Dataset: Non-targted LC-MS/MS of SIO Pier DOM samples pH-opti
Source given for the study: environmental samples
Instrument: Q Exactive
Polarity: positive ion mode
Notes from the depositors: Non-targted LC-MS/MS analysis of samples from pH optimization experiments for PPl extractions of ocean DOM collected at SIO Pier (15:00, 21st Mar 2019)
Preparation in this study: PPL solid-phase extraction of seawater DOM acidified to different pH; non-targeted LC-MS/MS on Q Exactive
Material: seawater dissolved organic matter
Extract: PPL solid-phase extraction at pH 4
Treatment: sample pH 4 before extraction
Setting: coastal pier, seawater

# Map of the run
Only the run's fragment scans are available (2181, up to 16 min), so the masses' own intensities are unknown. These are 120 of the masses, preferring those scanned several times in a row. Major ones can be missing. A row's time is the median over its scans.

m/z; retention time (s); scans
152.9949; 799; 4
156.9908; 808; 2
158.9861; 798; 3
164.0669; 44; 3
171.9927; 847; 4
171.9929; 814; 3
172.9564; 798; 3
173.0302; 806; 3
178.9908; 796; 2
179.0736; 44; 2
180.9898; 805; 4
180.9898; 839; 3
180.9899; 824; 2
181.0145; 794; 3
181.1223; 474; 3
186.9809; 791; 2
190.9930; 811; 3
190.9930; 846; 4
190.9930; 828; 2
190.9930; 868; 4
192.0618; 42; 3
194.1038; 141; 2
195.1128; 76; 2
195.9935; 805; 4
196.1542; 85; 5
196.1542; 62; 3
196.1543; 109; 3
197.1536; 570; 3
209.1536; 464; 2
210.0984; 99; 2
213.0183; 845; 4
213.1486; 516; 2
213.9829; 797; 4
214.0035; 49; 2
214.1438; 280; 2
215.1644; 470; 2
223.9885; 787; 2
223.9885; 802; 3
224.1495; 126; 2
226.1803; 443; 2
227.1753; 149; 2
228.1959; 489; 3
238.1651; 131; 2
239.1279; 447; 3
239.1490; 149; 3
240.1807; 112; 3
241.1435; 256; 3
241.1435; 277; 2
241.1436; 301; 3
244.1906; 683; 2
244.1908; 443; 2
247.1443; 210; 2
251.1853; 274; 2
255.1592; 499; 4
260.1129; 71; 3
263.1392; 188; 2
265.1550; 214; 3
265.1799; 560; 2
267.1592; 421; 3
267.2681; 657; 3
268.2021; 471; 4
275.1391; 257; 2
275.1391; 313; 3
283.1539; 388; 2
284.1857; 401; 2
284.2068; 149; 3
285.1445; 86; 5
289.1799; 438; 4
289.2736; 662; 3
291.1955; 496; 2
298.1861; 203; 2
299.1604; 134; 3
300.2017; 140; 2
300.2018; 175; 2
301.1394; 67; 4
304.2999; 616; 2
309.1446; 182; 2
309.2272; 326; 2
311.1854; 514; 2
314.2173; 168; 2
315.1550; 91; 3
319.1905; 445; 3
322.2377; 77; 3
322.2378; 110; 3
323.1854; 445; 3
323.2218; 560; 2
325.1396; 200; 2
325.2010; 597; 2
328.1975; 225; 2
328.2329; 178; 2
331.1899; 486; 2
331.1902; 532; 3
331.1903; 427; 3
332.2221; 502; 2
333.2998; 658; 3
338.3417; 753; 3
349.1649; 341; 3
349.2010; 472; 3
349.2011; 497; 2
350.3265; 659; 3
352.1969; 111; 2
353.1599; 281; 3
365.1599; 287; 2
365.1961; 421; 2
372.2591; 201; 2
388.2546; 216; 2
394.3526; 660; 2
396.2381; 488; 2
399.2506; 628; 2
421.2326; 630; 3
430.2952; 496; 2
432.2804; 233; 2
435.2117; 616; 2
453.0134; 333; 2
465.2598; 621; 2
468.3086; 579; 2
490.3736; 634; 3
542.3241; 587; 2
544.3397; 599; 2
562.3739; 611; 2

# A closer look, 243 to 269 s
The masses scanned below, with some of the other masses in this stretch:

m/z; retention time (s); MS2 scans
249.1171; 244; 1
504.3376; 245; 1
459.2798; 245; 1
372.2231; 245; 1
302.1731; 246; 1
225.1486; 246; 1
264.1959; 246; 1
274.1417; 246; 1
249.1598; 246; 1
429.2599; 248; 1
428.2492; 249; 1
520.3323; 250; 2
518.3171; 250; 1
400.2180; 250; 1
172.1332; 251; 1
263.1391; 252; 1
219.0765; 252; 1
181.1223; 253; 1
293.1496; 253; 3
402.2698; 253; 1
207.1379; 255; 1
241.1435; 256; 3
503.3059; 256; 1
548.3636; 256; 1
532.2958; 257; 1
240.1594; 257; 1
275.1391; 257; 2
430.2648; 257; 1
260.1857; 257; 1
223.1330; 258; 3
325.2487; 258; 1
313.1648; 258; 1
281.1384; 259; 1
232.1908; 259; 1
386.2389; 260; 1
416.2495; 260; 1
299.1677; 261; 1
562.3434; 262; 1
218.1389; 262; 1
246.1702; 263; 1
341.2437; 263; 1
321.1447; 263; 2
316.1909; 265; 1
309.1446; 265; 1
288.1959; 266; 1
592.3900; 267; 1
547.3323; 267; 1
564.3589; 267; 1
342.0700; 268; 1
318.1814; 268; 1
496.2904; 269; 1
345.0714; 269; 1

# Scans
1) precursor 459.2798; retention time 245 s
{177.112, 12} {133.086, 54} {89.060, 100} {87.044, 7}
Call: Ion formula C20H43O11+; adduct and structure open. Likely class: Organooxygen compounds.
Assigned peaks: m/z 177.112 C8H17O4+; m/z 133.086 C6H13O3+; m/z 89.060 C4H9O2+; m/z 87.044 C4H7O2+

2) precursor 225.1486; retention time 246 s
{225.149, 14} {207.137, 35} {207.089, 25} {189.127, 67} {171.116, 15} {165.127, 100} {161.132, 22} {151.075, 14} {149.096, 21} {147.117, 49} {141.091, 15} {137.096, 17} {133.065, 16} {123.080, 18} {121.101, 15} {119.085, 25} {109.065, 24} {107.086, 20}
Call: Ion formula C13H21O3+; adduct and structure open.
Assigned peaks: m/z 225.149 C13H21O3+ (precursor); m/z 207.137 C13H19O2+ (H2O lost); m/z 189.127 C13H17O+ (2 H2O lost); m/z 171.116 C13H15+ (3 H2O lost); m/z 165.127 C11H17O+ (C2H4O2 lost); m/z 161.132 C12H17+ (CH2O2 + H2O lost); m/z 151.075 C9H11O2+ (C4H10O lost); m/z 149.096 C10H13O+ (C3H8O2 lost); m/z 147.117 C11H15+ (C2H6O3 lost); m/z 141.091 C8H13O2+ (C5H8O lost); m/z 137.096 C9H13O+ (C4H8O2 lost); m/z 123.080 C8H11O+; m/z 121.101 C9H13+; m/z 119.085 C9H11+; m/z 109.065 C7H9O+; m/z 107.086 C8H11+

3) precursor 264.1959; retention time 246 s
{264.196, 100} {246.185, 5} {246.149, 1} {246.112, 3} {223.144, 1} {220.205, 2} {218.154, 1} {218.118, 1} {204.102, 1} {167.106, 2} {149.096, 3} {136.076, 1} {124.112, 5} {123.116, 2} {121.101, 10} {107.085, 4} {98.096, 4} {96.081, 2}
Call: Ion formula C16H26NO2+; adduct and structure open.
Assigned peaks: m/z 264.196 C16H26NO2+ (precursor); m/z 246.185 C16H24NO+ (H2O lost); m/z 220.205 C15H26N+ (CO2 lost); m/z 218.154 C14H20NO+ (C2H6O lost); m/z 167.106 C10H15O2+ (C6H11N lost); m/z 149.096 C10H13O+; m/z 136.076 C8H10NO+; m/z 124.112 C8H14N+; m/z 123.116 C9H15+; m/z 121.101 C9H13+; m/z 107.085 C8H11+; m/z 98.096 C6H12N+; m/z 96.081 C6H10N+

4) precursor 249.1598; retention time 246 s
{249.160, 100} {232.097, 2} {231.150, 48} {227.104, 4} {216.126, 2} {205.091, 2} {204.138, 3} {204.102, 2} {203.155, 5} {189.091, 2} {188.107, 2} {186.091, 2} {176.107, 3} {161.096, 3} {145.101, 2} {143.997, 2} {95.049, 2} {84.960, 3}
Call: Ion formula C14H21N2O2+; adduct and structure open.
Assigned peaks: m/z 249.160 C14H21N2O2+ (precursor); m/z 231.150 C14H19N2O+ (H2O lost); m/z 204.138 C13H18NO+ (CH3NO lost); m/z 204.102 C12H14NO2+ (C2H7N lost); m/z 189.091 C12H13O2+ (C2H8N2 lost); m/z 188.107 C12H14NO+ (C2H7NO lost); m/z 176.107 C11H14NO+ (C3H7NO lost); m/z 161.096 C11H13O+ (C3H8N2O lost); m/z 95.049 C6H7O+

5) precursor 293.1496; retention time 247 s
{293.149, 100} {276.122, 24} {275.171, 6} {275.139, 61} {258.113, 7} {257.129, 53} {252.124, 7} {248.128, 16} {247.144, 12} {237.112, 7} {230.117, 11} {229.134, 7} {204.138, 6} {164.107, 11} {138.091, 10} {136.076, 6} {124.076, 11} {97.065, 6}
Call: Ion formula C15H21N2O4+; adduct and structure open.
Assigned peaks: m/z 293.149 C15H21N2O4+ (precursor); m/z 276.122 C15H18NO4+ (NH3 lost); m/z 275.139 C15H19N2O3+ (H2O lost); m/z 258.113 C15H16NO3+ (H2O + NH3 lost); m/z 257.129 C15H17N2O2+ (2 H2O lost); m/z 252.124 C13H18NO4+ (C2H3N lost); m/z 248.128 C14H18NO3+ (CH3NO lost); m/z 247.144 C14H19N2O2+ (CH2O2 lost); m/z 237.112 C13H17O4+ (C2H4N2 lost); m/z 230.117 C14H16NO2+ (CH5NO2 lost); m/z 229.134 C14H17N2O+ (CH2O2 + H2O lost); m/z 204.138 C13H18NO+ (C2H3NO3 lost); m/z 164.107 C10H14NO+; m/z 138.091 C8H12NO+; m/z 136.076 C8H10NO+; m/z 124.076 C7H10NO+; m/z 97.065 C6H9O+
Chance of each structure for C15H20N2O4 [M+H]+: Bripiodionen, CC(C)C1OC(=C2C(=O)C(CC(N)=O)N=C2O)C=CC1C: 0.08; Epiderstatin, CC1CC(C)C(O)=NC1=CC(=O)CC1CC(=O)N=C(O)C1: 0.04; other: 0.88

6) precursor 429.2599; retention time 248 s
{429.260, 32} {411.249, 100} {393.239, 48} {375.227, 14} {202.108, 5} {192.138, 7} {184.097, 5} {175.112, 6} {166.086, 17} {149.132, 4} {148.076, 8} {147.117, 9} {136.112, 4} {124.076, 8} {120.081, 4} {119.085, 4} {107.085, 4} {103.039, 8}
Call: Ion C21H37N2O7+, likely [M+H]+ of C21H36N2O7; structure open.
Assigned peaks: m/z 429.260 C21H37N2O7+ (precursor); m/z 411.249 C21H35N2O6+ (H2O lost); m/z 393.239 C21H33N2O5+ (2 H2O lost); m/z 375.227 C21H31N2O4+ (3 H2O lost); m/z 202.108 C9H16NO4+; m/z 192.138 C12H18NO+; m/z 184.097 C9H14NO3+; m/z 175.112 C12H15O+; m/z 166.086 C9H12NO2+; m/z 148.076 C9H10NO+; m/z 147.117 C11H15+; m/z 124.076 C7H10NO+; m/z 119.085 C9H11+; m/z 107.085 C8H11+; m/z 103.039 C4H7O3+

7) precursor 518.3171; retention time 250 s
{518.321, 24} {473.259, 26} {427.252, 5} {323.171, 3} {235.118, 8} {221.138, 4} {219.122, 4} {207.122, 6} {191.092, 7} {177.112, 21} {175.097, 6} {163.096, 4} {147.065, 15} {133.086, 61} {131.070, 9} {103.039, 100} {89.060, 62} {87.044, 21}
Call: Ion C22H48NO12+, likely [M+NH4]+ of C22H44O12; structure open. Likely class: Carboxylic acids and derivatives.
Assigned peaks: m/z 518.321 C22H48NO12+ (precursor); m/z 473.259 C20H41O12+ (C2H7N lost); m/z 235.118 C10H19O6+; m/z 207.122 C9H19O5+; m/z 191.092 C8H15O5+; m/z 177.112 C8H17O4+; m/z 175.097 C8H15O4+; m/z 147.065 C6H11O4+; m/z 133.086 C6H13O3+; m/z 131.070 C6H11O3+; m/z 103.039 C4H7O3+; m/z 89.060 C4H9O2+; m/z 87.044 C4H7O2+
Chance of each structure for C22H44O12 [M+NH4]+: CCOC(=O)COCCOCCOCCOCCOCCOCCOCCOCCOCCO (in silico): 0.20; COC(=O)CCOCCOCCOCCOCCOCCOCCOCCOCCOCCO: 0.03; other: 0.77

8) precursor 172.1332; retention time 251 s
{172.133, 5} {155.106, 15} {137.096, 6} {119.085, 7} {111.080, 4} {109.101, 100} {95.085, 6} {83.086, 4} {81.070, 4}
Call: Ion C9H18NO2+, likely [M+NH4]+ of C9H14O2; structure open.
Assigned peaks: m/z 172.133 C9H18NO2+ (precursor); m/z 155.106 C9H15O2+ (NH3 lost); m/z 137.096 C9H13O+ (H2O + NH3 lost); m/z 119.085 C9H11+ (2 H2O + NH3 lost); m/z 109.101 C8H13+ (CH5NO2 lost); m/z 95.085 C7H11+ (C2H7NO2 lost); m/z 83.086 C6H11+ (C3H7NO2 lost)

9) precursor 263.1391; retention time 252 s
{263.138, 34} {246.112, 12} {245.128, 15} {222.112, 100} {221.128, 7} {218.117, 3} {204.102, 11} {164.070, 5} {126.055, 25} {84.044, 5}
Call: Ion formula C14H19N2O3+; adduct and structure open.
Assigned peaks: m/z 263.138 C14H19N2O3+ (precursor); m/z 246.112 C14H16NO3+ (NH3 lost); m/z 245.128 C14H17N2O2+ (H2O lost); m/z 222.112 C12H16NO3+ (C2H3N lost); m/z 221.128 C12H17N2O2+ (C2H2O lost); m/z 204.102 C12H14NO2+ (C2H5NO lost); m/z 164.070 C9H10NO2+ (C5H9NO lost); m/z 126.055 C6H8NO2+; m/z 84.044 C4H6NO+

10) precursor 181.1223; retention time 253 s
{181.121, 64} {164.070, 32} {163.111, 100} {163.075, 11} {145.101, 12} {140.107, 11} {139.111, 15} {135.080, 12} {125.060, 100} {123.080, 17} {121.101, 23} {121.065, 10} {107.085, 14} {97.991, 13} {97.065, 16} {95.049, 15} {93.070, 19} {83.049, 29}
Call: Ion formula C11H17O2+; adduct and structure open.
Assigned peaks: m/z 181.121 C11H17O2+ (precursor); m/z 163.111 C11H15O+ (H2O lost); m/z 145.101 C11H13+ (2 H2O lost); m/z 139.111 C9H15O+ (C2H2O lost); m/z 135.080 C9H11O+ (C2H6O lost); m/z 125.060 C7H9O2+ (C4H8 lost); m/z 123.080 C8H11O+ (C3H6O lost); m/z 121.101 C9H13+ (C2H4O2 lost); m/z 121.065 C8H9O+ (C3H8O lost); m/z 107.085 C8H11+ (C3H6O2 lost); m/z 97.065 C6H9O+ (C5H8O lost); m/z 95.049 C6H7O+ (C5H10O lost); m/z 93.070 C7H9+ (C4H8O2 lost); m/z 83.049 C5H7O+ (C6H10O lost)

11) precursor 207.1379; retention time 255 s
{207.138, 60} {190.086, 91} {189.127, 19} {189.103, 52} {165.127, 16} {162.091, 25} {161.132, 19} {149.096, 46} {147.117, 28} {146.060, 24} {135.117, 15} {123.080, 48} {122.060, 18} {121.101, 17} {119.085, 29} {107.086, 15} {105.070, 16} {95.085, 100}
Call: Ion formula C13H19O2+; adduct and structure open.
Assigned peaks: m/z 207.138 C13H19O2+ (precursor); m/z 189.127 C13H17O+ (H2O lost); m/z 165.127 C11H17O+ (C2H2O lost); m/z 161.132 C12H17+ (CH2O2 lost); m/z 149.096 C10H13O+ (C3H6O lost); m/z 147.117 C11H15+ (C2H4O2 lost); m/z 135.117 C10H15+ (C3H4O2 lost); m/z 123.080 C8H11O+ (C5H8O lost); m/z 121.101 C9H13+ (C4H6O2 lost); m/z 119.085 C9H11+ (C4H8O2 lost); m/z 107.086 C8H11+; m/z 105.070 C8H9+; m/z 95.085 C7H11+

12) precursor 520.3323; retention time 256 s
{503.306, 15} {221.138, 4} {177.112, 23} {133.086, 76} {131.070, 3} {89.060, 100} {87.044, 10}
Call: undecaethylene glycol, C22H46O12, [M+NH4]+, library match (level 2). SMILES OCCOCCOCCOCCOCCOCCOCCOCCOCCOCCOCCO. Belongs to Organic oxygen compounds / Organooxygen compounds.
Assigned peaks: m/z 503.306 C22H47O12+ (NH3 lost); m/z 221.138 C10H21O5+ (*CCOCCOCCOCCOCCO); m/z 177.112 C8H17O4+ (*CCOCCOCCOCCO); m/z 133.086 C6H13O3+ (*CCOCCOCCO); m/z 131.070 C6H11O3+; m/z 89.060 C4H9O2+ (*CCOCCO); m/z 87.044 C4H7O2+

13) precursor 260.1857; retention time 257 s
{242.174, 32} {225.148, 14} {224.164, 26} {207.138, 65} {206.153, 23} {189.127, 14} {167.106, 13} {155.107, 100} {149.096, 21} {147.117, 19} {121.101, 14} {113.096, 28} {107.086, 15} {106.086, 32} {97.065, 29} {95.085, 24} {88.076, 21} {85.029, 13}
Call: Ion formula C13H26NO4+; adduct and structure open.
Assigned peaks: m/z 242.174 C13H24NO3+ (H2O lost); m/z 225.148 C13H21O3+ (H2O + NH3 lost); m/z 224.164 C13H22NO2+ (2 H2O lost); m/z 207.138 C13H19O2+ (2 H2O + NH3 lost); m/z 206.153 C13H20NO+ (3 H2O lost); m/z 189.127 C13H17O+; m/z 167.106 C10H15O2+; m/z 155.107 C9H15O2+; m/z 149.096 C10H13O+; m/z 147.117 C11H15+; m/z 121.101 C9H13+; m/z 113.096 C7H13O+; m/z 107.086 C8H11+; m/z 97.065 C6H9O+; m/z 95.085 C7H11+; m/z 85.029 C4H5O2+

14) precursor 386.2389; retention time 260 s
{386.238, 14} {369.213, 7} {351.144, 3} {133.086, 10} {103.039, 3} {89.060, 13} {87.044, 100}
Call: Ion C16H36NO9+, likely [M+NH4]+ of C16H32O9; structure open.
Assigned peaks: m/z 386.238 C16H36NO9+ (precursor); m/z 133.086 C6H13O3+; m/z 89.060 C4H9O2+; m/z 87.044 C4H7O2+
Chance of each structure for C16H32O9 [M+NH4]+: CC(=O)OCCOCCOCCOCCOCCOCCOCCO (in silico): 0.07; COC(=O)CCOCCOCCOCCOCCOCCOCCO: 0.03; other: 0.90

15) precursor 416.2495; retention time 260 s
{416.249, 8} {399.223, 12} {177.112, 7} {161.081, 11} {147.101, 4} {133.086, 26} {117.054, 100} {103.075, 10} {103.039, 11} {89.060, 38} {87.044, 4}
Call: [M+NH4]+ of C17H34O10; best candidate, uncertain: COC(=O)COCCOCCOCCOCCOCCOCCOCCO. Likely class: Carboxylic acids and derivatives.
Assigned peaks: m/z 416.249 C17H38NO10+ (precursor); m/z 399.223 C17H35O10+ (NH3 lost); m/z 177.112 C8H17O4+; m/z 161.081 C7H13O4+; m/z 147.101 C7H15O3+; m/z 133.086 C6H13O3+; m/z 117.054 C5H9O3+; m/z 103.075 C5H11O2+; m/z 103.039 C4H7O3+; m/z 89.060 C4H9O2+; m/z 87.044 C4H7O2+
Chance of each structure for C17H34O10 [M+NH4]+: COC(=O)COCCOCCOCCOCCOCCOCCOCCO: 0.69; O=C(O)CCOCCOCCOCCOCCOCCOCCOCCO: 0.04; other: 0.27

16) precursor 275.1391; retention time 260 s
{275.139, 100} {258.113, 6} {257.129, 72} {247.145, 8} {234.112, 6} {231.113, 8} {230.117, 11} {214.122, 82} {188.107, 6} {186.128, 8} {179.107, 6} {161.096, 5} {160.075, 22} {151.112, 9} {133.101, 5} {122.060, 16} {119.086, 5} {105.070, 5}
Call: Ion formula C15H19N2O3+; adduct and structure open.
Assigned peaks: m/z 275.139 C15H19N2O3+ (precursor); m/z 258.113 C15H16NO3+ (NH3 lost); m/z 257.129 C15H17N2O2+ (H2O lost); m/z 247.145 C14H19N2O2+ (CO lost); m/z 234.112 C13H16NO3+ (C2H3N lost); m/z 231.113 C13H15N2O2+ (C2H4O lost); m/z 230.117 C14H16NO2+ (CH3NO lost); m/z 214.122 C14H16NO+ (CH3NO2 lost); m/z 188.107 C12H14NO+ (C3H5NO2 lost); m/z 186.128 C13H16N+ (C2H3NO3 lost); m/z 179.107 C11H15O2+ (C4H4N2O lost); m/z 161.096 C11H13O+; m/z 160.075 C10H10NO+; m/z 151.112 C10H15O+; m/z 133.101 C10H13+; m/z 122.060 C7H8NO+; m/z 119.086 C9H11+; m/z 105.070 C8H9+

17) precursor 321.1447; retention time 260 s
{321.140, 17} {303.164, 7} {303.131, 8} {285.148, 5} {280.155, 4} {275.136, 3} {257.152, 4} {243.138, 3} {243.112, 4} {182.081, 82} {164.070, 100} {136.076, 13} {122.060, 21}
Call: Ion formula C16H21N2O5+; adduct and structure open.
Assigned peaks: m/z 321.140 C16H21N2O5+ (precursor); m/z 182.081 C9H12NO3+; m/z 164.070 C9H10NO2+; m/z 136.076 C8H10NO+; m/z 122.060 C7H8NO+

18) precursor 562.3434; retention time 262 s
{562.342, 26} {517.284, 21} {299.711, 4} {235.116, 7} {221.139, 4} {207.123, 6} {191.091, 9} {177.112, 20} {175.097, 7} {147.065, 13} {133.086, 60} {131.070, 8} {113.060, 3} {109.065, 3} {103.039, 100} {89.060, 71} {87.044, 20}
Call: Ion formula C24H52NO13+; adduct and structure open. Likely class: Carboxylic acids and derivatives.
Assigned peaks: m/z 562.342 C24H52NO13+ (precursor); m/z 517.284 C22H45O13+ (C2H7N lost); m/z 207.123 C9H19O5+; m/z 191.091 C8H15O5+; m/z 177.112 C8H17O4+; m/z 175.097 C8H15O4+; m/z 147.065 C6H11O4+; m/z 133.086 C6H13O3+; m/z 131.070 C6H11O3+; m/z 103.039 C4H7O3+; m/z 89.060 C4H9O2+; m/z 87.044 C4H7O2+

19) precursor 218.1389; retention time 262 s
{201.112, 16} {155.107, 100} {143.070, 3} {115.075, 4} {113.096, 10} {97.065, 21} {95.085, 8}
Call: Ion formula C10H20NO4+; adduct and structure open.
Assigned peaks: m/z 201.112 C10H17O4+ (NH3 lost); m/z 155.107 C9H15O2+ (CH5NO2 lost); m/z 115.075 C6H11O2+; m/z 113.096 C7H13O+; m/z 97.065 C6H9O+; m/z 95.085 C7H11+

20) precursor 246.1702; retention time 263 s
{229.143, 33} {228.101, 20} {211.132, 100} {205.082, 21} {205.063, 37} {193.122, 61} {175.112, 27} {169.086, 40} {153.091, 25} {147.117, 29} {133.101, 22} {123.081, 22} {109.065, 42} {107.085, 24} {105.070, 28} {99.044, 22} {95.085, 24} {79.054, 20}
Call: Ion formula C12H24NO4+; adduct and structure open.
Assigned peaks: m/z 229.143 C12H21O4+ (NH3 lost); m/z 211.132 C12H19O3+ (H2O + NH3 lost); m/z 193.122 C12H17O2+ (2 H2O + NH3 lost); m/z 175.112 C12H15O+; m/z 169.086 C9H13O3+; m/z 153.091 C9H13O2+; m/z 147.117 C11H15+; m/z 133.101 C10H13+; m/z 123.081 C8H11O+; m/z 109.065 C7H9O+; m/z 107.085 C8H11+; m/z 105.070 C8H9+; m/z 99.044 C5H7O2+; m/z 95.085 C7H11+; m/z 79.054 C6H7+

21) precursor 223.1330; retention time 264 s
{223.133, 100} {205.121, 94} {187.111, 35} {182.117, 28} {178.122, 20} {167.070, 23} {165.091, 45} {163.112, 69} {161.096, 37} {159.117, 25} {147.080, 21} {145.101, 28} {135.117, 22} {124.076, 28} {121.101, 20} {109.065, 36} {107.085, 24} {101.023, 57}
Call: Ion formula C13H19O3+; adduct and structure open.
Assigned peaks: m/z 223.133 C13H19O3+ (precursor); m/z 205.121 C13H17O2+ (H2O lost); m/z 187.111 C13H15O+ (2 H2O lost); m/z 167.070 C9H11O3+ (C4H8 lost); m/z 165.091 C10H13O2+ (C3H6O lost); m/z 163.112 C11H15O+ (C2H4O2 lost); m/z 161.096 C11H13O+ (C2H6O2 lost); m/z 159.117 C12H15+ (CH2O2 + H2O lost); m/z 147.080 C10H11O+ (C3H8O2 lost); m/z 145.101 C11H13+ (C2H6O3 lost); m/z 135.117 C10H15+ (C3H4O3 lost); m/z 121.101 C9H13+; m/z 109.065 C7H9O+; m/z 107.085 C8H11+; m/z 101.023 C4H5O3+

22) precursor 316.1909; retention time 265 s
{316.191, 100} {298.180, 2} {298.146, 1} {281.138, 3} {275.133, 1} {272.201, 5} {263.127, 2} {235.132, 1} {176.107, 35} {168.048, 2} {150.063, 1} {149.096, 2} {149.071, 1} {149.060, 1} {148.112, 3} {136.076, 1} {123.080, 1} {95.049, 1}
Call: Ion formula C19H26NO3+; adduct and structure open.
Assigned peaks: m/z 316.191 C19H26NO3+ (precursor); m/z 298.180 C19H24NO2+ (H2O lost); m/z 272.201 C18H26NO+ (CO2 lost); m/z 176.107 C11H14NO+; m/z 149.096 C10H13O+; m/z 149.060 C9H9O2+; m/z 148.112 C10H14N+; m/z 136.076 C8H10NO+

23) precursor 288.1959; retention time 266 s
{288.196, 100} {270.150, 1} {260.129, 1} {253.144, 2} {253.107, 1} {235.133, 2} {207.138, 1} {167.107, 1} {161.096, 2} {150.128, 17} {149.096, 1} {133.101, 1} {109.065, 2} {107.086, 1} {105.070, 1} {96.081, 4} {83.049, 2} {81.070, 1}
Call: Ion formula C18H26NO2+; adduct and structure open.
Assigned peaks: m/z 288.196 C18H26NO2+ (precursor); m/z 207.138 C13H19O2+ (C5H7N lost); m/z 167.107 C10H15O2+; m/z 161.096 C11H13O+; m/z 150.128 C10H16N+; m/z 149.096 C10H13O+; m/z 133.101 C10H13+; m/z 109.065 C7H9O+; m/z 107.086 C8H11+; m/z 105.070 C8H9+; m/z 96.081 C6H10N+; m/z 83.049 C5H7O+; m/z 81.070 C6H9+

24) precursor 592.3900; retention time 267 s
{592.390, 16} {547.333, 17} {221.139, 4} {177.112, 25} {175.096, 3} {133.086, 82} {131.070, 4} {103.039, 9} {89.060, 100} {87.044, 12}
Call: Ion C26H58NO13+, likely [M+NH4]+ of C26H54O13; structure open. Likely class: Organooxygen compounds.
Assigned peaks: m/z 592.390 C26H58NO13+ (precursor); m/z 547.333 C24H51O13+ (C2H7N lost); m/z 177.112 C8H17O4+; m/z 133.086 C6H13O3+; m/z 131.070 C6H11O3+; m/z 103.039 C4H7O3+; m/z 89.060 C4H9O2+; m/z 87.044 C4H7O2+
Chance of each structure for C26H54O13 [M+NH4]+: CCOCCOCCOCCOCCOCCOCCOCCOCCOCCOCCOCCOCCO: 0.43; OCCOCCOCCOCCOCCOCCCCOCCOCCOCCOCCOCCOCCO: 0.05; other: 0.52

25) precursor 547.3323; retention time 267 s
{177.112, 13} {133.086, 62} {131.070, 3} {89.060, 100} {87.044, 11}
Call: Ion formula C24H51O13+; adduct and structure open. Likely class: Organooxygen compounds.
Assigned peaks: m/z 177.112 C8H17O4+; m/z 133.086 C6H13O3+; m/z 89.060 C4H9O2+; m/z 87.044 C4H7O2+

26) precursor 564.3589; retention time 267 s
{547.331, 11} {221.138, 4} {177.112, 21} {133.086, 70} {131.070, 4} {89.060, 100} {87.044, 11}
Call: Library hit: dodecaethylene glycol; C24H50O13; [M+NH4]+; OCCOCCOCCOCCOCCOCCOCCOCCOCCOCCOCCOCCO. Belongs to Organooxygen compounds.
Assigned peaks: m/z 547.331 C24H51O13+ (NH3 lost); m/z 221.138 C10H21O5+ (*CCOCCOCCOCCOCCO); m/z 177.112 C8H17O4+ (*CCOCCOCCOCCO); m/z 133.086 C6H13O3+ (*CCOCCOCCO); m/z 131.070 C6H11O3+; m/z 89.060 C4H9O2+ (*CCOCCO); m/z 87.044 C4H7O2+

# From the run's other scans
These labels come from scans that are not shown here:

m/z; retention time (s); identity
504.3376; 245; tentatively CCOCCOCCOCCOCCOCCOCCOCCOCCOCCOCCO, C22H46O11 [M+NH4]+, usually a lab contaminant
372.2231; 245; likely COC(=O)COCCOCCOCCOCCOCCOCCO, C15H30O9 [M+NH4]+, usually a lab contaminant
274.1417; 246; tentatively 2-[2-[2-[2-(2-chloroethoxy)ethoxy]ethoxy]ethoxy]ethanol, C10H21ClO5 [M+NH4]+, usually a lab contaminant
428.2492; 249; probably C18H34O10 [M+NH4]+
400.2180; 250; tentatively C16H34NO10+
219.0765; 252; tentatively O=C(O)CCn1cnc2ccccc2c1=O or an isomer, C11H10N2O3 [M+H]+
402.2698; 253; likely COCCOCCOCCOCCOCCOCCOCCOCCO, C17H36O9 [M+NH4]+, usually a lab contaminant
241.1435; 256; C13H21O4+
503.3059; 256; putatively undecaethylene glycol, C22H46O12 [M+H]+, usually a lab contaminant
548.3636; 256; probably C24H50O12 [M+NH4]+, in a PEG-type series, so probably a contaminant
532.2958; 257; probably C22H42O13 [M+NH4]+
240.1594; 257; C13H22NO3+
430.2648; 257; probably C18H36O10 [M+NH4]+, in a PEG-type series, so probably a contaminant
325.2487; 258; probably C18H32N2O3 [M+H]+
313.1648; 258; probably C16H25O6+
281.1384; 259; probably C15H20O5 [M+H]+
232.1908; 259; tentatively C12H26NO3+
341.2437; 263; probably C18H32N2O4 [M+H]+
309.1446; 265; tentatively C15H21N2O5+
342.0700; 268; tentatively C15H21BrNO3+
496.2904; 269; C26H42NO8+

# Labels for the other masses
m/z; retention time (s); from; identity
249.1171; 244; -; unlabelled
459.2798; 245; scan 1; C20H43O11+, in a PEG-type series, so probably a contaminant
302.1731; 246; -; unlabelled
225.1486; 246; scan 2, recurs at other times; C13H21O3+ (perhaps background, or a peak's tail)
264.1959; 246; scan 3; C16H26NO2+
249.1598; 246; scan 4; C14H21N2O2+
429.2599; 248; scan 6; probably C21H36N2O7 [M+H]+
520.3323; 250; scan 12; putatively undecaethylene glycol, C22H46O12 [M+NH4]+, usually a lab contaminant
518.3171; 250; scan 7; probably C22H44O12 [M+NH4]+, in a PEG-type series, so probably a contaminant
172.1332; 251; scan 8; probably C9H14O2 [M+NH4]+
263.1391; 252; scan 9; C14H19N2O3+
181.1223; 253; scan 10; C11H17O2+
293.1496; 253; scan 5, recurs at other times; C15H21N2O4+ (perhaps background, or a peak's tail)
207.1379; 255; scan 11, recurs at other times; C13H19O2+ (perhaps background, or a peak's tail)
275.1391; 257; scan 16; C15H19N2O3+
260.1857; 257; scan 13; C13H26NO4+
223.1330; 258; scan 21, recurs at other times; C13H19O3+ (perhaps background, or a peak's tail)
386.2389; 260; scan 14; probably C16H32O9 [M+NH4]+, in a PEG-type series, so probably a contaminant
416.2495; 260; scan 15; tentatively COC(=O)COCCOCCOCCOCCOCCOCCOCCO, C17H34O10 [M+NH4]+, usually a lab contaminant
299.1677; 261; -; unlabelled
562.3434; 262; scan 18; C24H52NO13+, in a PEG-type series, so probably a contaminant
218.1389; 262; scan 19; C10H20NO4+
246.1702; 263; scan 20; C12H24NO4+
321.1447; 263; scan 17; C16H21N2O5+
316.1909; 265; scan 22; C19H26NO3+
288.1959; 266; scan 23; C18H26NO2+
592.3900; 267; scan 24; probably C26H54O13 [M+NH4]+, in a PEG-type series, so probably a contaminant
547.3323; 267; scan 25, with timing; probably [M+H]+ of the molecule that gives 564.3589 (putatively dodecaethylene glycol), usually a lab contaminant
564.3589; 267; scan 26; putatively dodecaethylene glycol, C24H50O13 [M+NH4]+, usually a lab contaminant
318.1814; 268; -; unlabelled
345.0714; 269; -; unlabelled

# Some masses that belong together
- At 267 s, 2 masses probably come from one molecule, putatively dodecaethylene glycol (C24H50O13), usually a lab contaminant: 564.3589 [M+NH4]+ and 547.3323 [M+H]+.